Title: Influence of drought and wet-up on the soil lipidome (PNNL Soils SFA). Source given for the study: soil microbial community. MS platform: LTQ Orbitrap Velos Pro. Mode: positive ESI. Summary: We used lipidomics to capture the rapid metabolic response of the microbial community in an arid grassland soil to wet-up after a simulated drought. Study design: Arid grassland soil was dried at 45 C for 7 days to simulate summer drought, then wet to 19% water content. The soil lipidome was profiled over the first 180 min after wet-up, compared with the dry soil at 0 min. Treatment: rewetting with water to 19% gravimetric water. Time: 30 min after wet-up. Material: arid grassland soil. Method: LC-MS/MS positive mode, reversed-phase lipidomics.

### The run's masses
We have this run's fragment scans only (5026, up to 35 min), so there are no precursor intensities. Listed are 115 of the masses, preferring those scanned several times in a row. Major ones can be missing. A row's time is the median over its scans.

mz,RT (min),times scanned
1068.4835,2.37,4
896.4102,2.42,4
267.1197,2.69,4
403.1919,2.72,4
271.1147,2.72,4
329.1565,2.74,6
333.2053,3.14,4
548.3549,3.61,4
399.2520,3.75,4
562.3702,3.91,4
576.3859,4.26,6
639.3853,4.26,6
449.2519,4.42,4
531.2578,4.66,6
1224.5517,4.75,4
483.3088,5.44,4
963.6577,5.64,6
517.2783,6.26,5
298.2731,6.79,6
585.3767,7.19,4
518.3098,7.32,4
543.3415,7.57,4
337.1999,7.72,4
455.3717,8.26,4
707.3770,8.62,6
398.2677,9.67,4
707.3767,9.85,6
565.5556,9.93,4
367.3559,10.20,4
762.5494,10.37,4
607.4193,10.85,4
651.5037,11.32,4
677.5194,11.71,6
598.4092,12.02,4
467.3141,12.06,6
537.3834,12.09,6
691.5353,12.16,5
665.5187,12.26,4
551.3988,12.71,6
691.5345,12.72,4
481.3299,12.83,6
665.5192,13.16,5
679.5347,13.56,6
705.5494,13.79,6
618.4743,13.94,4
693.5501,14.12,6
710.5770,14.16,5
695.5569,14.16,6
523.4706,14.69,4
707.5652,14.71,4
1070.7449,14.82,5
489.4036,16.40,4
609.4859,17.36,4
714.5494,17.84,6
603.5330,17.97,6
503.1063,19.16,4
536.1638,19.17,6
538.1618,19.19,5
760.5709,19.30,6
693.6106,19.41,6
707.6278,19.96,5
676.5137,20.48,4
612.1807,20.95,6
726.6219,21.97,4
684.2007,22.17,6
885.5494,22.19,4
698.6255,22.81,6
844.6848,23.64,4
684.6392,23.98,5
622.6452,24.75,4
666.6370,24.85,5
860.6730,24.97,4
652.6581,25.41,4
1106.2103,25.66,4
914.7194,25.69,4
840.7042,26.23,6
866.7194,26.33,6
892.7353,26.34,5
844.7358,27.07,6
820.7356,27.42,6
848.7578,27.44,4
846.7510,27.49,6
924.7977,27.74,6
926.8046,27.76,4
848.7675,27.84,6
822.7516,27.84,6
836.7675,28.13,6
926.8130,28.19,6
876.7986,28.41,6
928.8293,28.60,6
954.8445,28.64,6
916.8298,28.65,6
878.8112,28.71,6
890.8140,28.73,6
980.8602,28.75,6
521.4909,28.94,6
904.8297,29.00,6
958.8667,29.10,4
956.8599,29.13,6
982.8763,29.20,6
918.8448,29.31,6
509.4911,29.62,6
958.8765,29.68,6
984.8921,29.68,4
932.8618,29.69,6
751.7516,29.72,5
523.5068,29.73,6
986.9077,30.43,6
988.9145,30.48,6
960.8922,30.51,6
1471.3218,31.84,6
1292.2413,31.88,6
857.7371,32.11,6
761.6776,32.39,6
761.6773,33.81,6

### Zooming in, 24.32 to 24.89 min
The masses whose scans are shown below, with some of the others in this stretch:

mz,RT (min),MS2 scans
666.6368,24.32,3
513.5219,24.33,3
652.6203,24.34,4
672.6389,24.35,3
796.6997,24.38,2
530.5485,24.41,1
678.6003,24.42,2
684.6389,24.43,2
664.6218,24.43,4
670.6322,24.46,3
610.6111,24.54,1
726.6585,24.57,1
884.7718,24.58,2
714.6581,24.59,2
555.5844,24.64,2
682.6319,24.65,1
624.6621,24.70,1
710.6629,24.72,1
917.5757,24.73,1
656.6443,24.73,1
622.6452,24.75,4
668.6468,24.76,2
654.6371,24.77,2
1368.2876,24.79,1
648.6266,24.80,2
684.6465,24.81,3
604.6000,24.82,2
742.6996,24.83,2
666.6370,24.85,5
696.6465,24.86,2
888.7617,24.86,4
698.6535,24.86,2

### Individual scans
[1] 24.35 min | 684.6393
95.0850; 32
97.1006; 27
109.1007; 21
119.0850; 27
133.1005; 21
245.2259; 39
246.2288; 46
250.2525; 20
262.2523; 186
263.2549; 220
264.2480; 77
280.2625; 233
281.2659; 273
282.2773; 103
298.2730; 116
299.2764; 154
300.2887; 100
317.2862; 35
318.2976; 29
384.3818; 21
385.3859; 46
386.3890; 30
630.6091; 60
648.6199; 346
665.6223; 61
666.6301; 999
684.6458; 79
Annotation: Mass differences fit H2O to 666.6301, 2 H2O to 648.6199. Best ion formula, uncertain: C42H84NO5+. What was isolated is the M+2 isotope of that ion.

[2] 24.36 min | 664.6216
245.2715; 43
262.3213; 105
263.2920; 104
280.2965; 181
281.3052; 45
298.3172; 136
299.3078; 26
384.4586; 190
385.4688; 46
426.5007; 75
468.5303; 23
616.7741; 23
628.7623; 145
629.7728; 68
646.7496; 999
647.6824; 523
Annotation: Composition C42H82NO4+; not identified further. A better scan would help confirm this. Some main peaks are unassigned, so the spectrum may be mixed.

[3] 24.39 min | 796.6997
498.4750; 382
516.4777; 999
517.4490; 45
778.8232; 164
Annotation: Composition C48H94NO7+; not identified further. A better scan would help confirm this.

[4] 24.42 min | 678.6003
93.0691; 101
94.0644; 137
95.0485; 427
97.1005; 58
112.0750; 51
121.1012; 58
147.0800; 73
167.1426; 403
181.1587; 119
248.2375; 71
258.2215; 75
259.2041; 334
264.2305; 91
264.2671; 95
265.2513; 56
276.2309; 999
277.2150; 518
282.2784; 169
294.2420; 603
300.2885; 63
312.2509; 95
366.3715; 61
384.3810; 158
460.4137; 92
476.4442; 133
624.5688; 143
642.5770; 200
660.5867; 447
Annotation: Mass differences fit 3 H2O to 624.5688. Fragment formulas: 294.2420 C18H32NO2+, 277.2150 C18H29O2+, 276.2309 C18H30NO+, 95.0485 C6H7O+. Ion C42H80NO5+, likely [M+H]+ of C42H79NO5; structure open.

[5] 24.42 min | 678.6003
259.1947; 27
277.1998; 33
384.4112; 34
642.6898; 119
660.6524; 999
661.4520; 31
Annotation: Best ion formula, uncertain: C42H80NO5+. A better scan would help confirm this. Some main peaks are unassigned, so the spectrum may be mixed.

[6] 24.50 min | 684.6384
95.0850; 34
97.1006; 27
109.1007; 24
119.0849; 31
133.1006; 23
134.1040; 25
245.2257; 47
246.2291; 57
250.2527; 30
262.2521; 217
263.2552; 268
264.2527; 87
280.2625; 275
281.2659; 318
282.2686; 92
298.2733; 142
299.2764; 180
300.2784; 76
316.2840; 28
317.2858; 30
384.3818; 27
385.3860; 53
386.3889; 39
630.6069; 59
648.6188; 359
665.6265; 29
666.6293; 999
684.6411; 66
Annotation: Mass differences fit H2O to 666.6293, 2 H2O to 648.6188. Best ion formula, uncertain: C42H84NO5+. What was isolated is the M+2 isotope of that ion.

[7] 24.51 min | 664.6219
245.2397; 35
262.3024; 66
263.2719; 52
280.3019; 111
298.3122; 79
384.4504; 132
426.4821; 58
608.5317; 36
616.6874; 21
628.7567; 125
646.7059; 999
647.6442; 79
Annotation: Composition C42H82NO4+; not identified further. A better scan would help confirm this. Some main peaks are unassigned, so the spectrum may be mixed.

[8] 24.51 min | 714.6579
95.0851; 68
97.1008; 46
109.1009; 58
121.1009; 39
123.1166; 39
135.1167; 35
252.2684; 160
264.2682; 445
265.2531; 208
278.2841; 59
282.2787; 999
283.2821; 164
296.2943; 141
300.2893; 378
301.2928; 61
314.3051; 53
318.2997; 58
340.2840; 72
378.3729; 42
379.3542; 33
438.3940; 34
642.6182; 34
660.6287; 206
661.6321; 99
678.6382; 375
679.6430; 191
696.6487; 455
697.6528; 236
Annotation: Mass differences fit H2O to 696.6487, 2 H2O to 678.6382, 3 H2O to 660.6287. Assigned product ions: 696.6487 C43H86NO5+, 300.2893 C18H38NO2+, 282.2787 C18H36NO+, 264.2682 C18H34N+. A weak lead: Cer 43:0;O5, C43H87NO6, [M+H]+.

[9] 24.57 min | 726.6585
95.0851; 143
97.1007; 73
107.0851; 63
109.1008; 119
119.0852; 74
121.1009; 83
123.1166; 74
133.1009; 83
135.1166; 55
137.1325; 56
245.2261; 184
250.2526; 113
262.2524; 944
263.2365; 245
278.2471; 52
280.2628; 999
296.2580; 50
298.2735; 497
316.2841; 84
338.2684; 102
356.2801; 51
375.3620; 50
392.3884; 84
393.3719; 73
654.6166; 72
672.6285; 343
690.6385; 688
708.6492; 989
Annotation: Mass differences fit H2O to 708.6492, 2 H2O to 690.6385, 3 H2O to 672.6285. Assigned ions: 708.6492 C44H86NO5+, 690.6385 C44H84NO4+, 672.6285 C44H82NO3+, 298.2735 C18H36NO2+, 280.2628 C18H34NO+, 262.2524 C18H32N+. A weak lead: Cer 44:1;O5, C44H87NO6, [M+H]+.

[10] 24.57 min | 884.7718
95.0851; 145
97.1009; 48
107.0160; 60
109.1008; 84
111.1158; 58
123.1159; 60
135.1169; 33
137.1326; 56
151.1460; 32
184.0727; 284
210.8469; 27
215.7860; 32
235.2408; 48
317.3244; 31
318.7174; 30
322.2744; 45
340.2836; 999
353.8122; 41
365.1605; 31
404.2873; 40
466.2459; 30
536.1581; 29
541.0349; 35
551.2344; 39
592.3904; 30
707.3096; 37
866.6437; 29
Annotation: Small ions: 137.1326 C10H17+, 123.1159 C9H15+, 111.1158 C8H15+, 109.1008 C8H13+, 95.0851 C7H11+.

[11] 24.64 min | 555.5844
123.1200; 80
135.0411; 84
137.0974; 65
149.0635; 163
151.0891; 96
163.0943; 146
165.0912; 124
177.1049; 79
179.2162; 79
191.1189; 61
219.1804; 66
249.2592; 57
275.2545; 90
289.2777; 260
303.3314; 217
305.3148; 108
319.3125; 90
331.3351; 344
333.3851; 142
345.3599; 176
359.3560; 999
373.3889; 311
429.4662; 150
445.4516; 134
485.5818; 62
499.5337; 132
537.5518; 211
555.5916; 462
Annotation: Composition C40H75+; not identified further. A better scan would help confirm this. Some main peaks are unassigned, so the spectrum may be mixed.

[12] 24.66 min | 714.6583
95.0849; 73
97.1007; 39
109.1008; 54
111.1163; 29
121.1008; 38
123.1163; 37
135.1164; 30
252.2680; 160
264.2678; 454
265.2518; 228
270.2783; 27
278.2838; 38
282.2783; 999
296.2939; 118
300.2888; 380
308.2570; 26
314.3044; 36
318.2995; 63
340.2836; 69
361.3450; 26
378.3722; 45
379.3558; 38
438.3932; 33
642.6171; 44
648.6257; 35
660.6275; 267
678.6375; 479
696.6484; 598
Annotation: Mass differences fit H2O to 696.6484, 2 H2O to 678.6375, 3 H2O to 660.6275. Assigned product ions: 696.6484 C43H86NO5+, 678.6375 C43H84NO4+, 660.6275 C43H82NO3+, 300.2888 C18H38NO2+, 282.2783 C18H36NO+, 264.2678 C18H34N+. A weak lead: Cer 43:0;O5, C43H87NO6, [M+H]+.

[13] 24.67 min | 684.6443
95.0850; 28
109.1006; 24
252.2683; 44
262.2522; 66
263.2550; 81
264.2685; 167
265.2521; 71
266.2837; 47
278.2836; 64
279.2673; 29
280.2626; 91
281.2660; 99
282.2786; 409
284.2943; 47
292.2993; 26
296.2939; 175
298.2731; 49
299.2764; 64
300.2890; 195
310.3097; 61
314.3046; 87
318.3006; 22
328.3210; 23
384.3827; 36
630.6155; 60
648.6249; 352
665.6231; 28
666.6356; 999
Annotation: Mass differences fit H2O to 666.6356, 2 H2O to 648.6249. Best ion formula, uncertain: C42H86NO5+. A better scan would help confirm this.

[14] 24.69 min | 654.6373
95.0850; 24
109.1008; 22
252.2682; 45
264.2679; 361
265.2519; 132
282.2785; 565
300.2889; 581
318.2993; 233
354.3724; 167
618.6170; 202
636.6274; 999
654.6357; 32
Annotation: Mass differences fit H2O to 636.6274, 2 H2O to 618.6170. Assigned ions: 636.6274 C41H82NO3+, 300.2889 C18H38NO2+, 282.2785 C18H36NO+. Likely the lipid Cer 41:0;O3 (C41H83NO4, [M+H]+).

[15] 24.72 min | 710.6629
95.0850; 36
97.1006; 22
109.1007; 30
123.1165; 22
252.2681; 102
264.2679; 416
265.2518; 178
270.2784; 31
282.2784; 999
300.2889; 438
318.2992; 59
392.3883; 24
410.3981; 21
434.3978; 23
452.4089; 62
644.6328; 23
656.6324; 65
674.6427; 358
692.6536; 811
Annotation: Mass differences fit H2O to 692.6536, 2 H2O to 674.6427. Assigned ions: 692.6536 C44H86NO4+, 300.2889 C18H38NO2+, 282.2784 C18H36NO+, 264.2679 C18H34N+. A weak lead: Cer 44:1;O4, C44H87NO5, [M+H]+.

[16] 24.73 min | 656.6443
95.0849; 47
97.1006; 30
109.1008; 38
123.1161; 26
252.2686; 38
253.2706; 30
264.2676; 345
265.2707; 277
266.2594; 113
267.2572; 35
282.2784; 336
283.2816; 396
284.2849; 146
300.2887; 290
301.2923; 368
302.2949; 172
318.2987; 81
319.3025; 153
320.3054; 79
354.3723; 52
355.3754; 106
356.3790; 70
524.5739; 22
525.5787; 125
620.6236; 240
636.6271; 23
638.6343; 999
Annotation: Mass differences fit H2O to 638.6343, 2 H2O to 620.6236.

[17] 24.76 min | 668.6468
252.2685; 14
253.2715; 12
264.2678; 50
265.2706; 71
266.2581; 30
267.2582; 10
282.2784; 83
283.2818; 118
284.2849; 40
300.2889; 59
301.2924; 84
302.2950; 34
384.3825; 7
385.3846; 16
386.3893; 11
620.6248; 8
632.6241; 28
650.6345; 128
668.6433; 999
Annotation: Mass differences fit H2O to 650.6345, 2 H2O to 632.6241.

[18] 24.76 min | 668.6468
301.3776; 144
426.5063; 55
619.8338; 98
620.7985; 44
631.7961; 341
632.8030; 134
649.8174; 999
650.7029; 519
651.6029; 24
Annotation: Reads as inorganic or metal-containing ion.

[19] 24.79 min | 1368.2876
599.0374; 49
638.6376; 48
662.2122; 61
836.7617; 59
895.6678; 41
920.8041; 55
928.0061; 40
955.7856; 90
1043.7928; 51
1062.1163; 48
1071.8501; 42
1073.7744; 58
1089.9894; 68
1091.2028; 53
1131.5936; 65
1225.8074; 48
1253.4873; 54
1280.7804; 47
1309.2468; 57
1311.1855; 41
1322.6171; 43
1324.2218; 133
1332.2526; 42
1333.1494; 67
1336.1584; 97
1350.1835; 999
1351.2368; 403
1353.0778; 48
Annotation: Composition C84H171N2O10+; not identified further. Another ion of the same compound would help confirm this. Some main peaks are unassigned, so the spectrum may be mixed.

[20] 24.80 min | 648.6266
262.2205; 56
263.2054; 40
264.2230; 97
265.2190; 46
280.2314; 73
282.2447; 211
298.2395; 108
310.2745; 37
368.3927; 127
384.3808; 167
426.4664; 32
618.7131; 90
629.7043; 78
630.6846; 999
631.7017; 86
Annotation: Composition C42H82NO3+; not identified further. A better scan would help confirm this.

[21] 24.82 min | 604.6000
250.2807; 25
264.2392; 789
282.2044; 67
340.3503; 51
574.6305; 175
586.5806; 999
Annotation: Composition C40H78NO2+; not identified further. A better scan would help confirm this.

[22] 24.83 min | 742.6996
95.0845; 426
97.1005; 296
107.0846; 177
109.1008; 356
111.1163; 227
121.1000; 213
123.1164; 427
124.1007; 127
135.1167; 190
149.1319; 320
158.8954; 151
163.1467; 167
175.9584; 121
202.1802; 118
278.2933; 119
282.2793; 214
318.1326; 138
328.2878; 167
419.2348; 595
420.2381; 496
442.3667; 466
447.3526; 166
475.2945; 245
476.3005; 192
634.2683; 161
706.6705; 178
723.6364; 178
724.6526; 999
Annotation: Small ions: 149.1319 C11H17+, 123.1164 C9H15+, 109.1008 C8H13+, 97.1005 C7H13+, 95.0845 C7H11+.

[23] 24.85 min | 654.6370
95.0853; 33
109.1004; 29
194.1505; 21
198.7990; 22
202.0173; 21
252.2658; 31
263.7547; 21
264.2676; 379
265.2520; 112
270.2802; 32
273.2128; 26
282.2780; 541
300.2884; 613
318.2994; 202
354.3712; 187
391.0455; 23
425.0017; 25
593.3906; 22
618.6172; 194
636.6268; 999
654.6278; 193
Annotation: Mass differences fit H2O to 636.6268, 2 H2O to 618.6172. Peaks explained: 636.6268 C41H82NO3+, 618.6172 C41H80NO2+, 318.2994 C18H40NO3+, 300.2884 C18H38NO2+, 282.2780 C18H36NO+, 264.2676 C18H34N+. Likely the lipid Cer 41:0;O3 (C41H83NO4, [M+H]+).

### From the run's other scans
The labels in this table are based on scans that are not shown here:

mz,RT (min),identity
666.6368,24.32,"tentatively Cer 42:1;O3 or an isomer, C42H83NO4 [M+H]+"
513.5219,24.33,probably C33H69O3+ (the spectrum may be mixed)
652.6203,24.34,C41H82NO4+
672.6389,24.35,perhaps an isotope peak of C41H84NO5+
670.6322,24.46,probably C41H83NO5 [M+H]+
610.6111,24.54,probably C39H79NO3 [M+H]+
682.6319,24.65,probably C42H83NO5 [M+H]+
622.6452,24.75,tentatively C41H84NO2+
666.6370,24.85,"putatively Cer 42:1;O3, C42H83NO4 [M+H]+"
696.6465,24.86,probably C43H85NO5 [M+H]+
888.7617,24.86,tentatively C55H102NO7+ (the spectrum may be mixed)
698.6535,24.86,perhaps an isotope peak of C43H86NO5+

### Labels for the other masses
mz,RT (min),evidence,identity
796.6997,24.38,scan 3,probably C48H94NO7+
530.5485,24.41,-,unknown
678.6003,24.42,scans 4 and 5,probably C42H79NO5 [M+H]+
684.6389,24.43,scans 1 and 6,perhaps an isotope peak of C42H84NO5+
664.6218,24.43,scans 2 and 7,probably C42H82NO4+ (the spectrum may be mixed)
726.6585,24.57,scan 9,"tentatively Cer 44:1;O5, C44H87NO6 [M+H]+"
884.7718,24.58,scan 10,unknown
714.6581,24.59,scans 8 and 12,"tentatively Cer 43:0;O5, C43H87NO6 [M+H]+"
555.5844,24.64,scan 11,probably C40H75+ (the spectrum may be mixed)
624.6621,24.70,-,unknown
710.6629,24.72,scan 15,"tentatively Cer 44:1;O4, C44H87NO5 [M+H]+"
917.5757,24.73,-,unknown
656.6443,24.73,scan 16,unknown
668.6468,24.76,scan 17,unknown
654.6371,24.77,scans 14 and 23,"likely Cer 41:0;O3, C41H83NO4 [M+H]+"
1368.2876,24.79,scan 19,probably C84H171N2O10+ (the spectrum may be mixed)
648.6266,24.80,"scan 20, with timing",probably [M+H-H2O]+ of the molecule that gives 666.6370 (putatively Cer 42:1;O3)
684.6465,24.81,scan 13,tentatively C42H86NO5+
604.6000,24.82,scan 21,probably C40H78NO2+
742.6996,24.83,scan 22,unknown

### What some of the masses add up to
- At 24.85 min, 2 masses probably come from one molecule, putatively Cer 42:1;O3 (C42H83NO4): 666.6370 [M+H]+ and 648.6266 [M+H-H2O]+.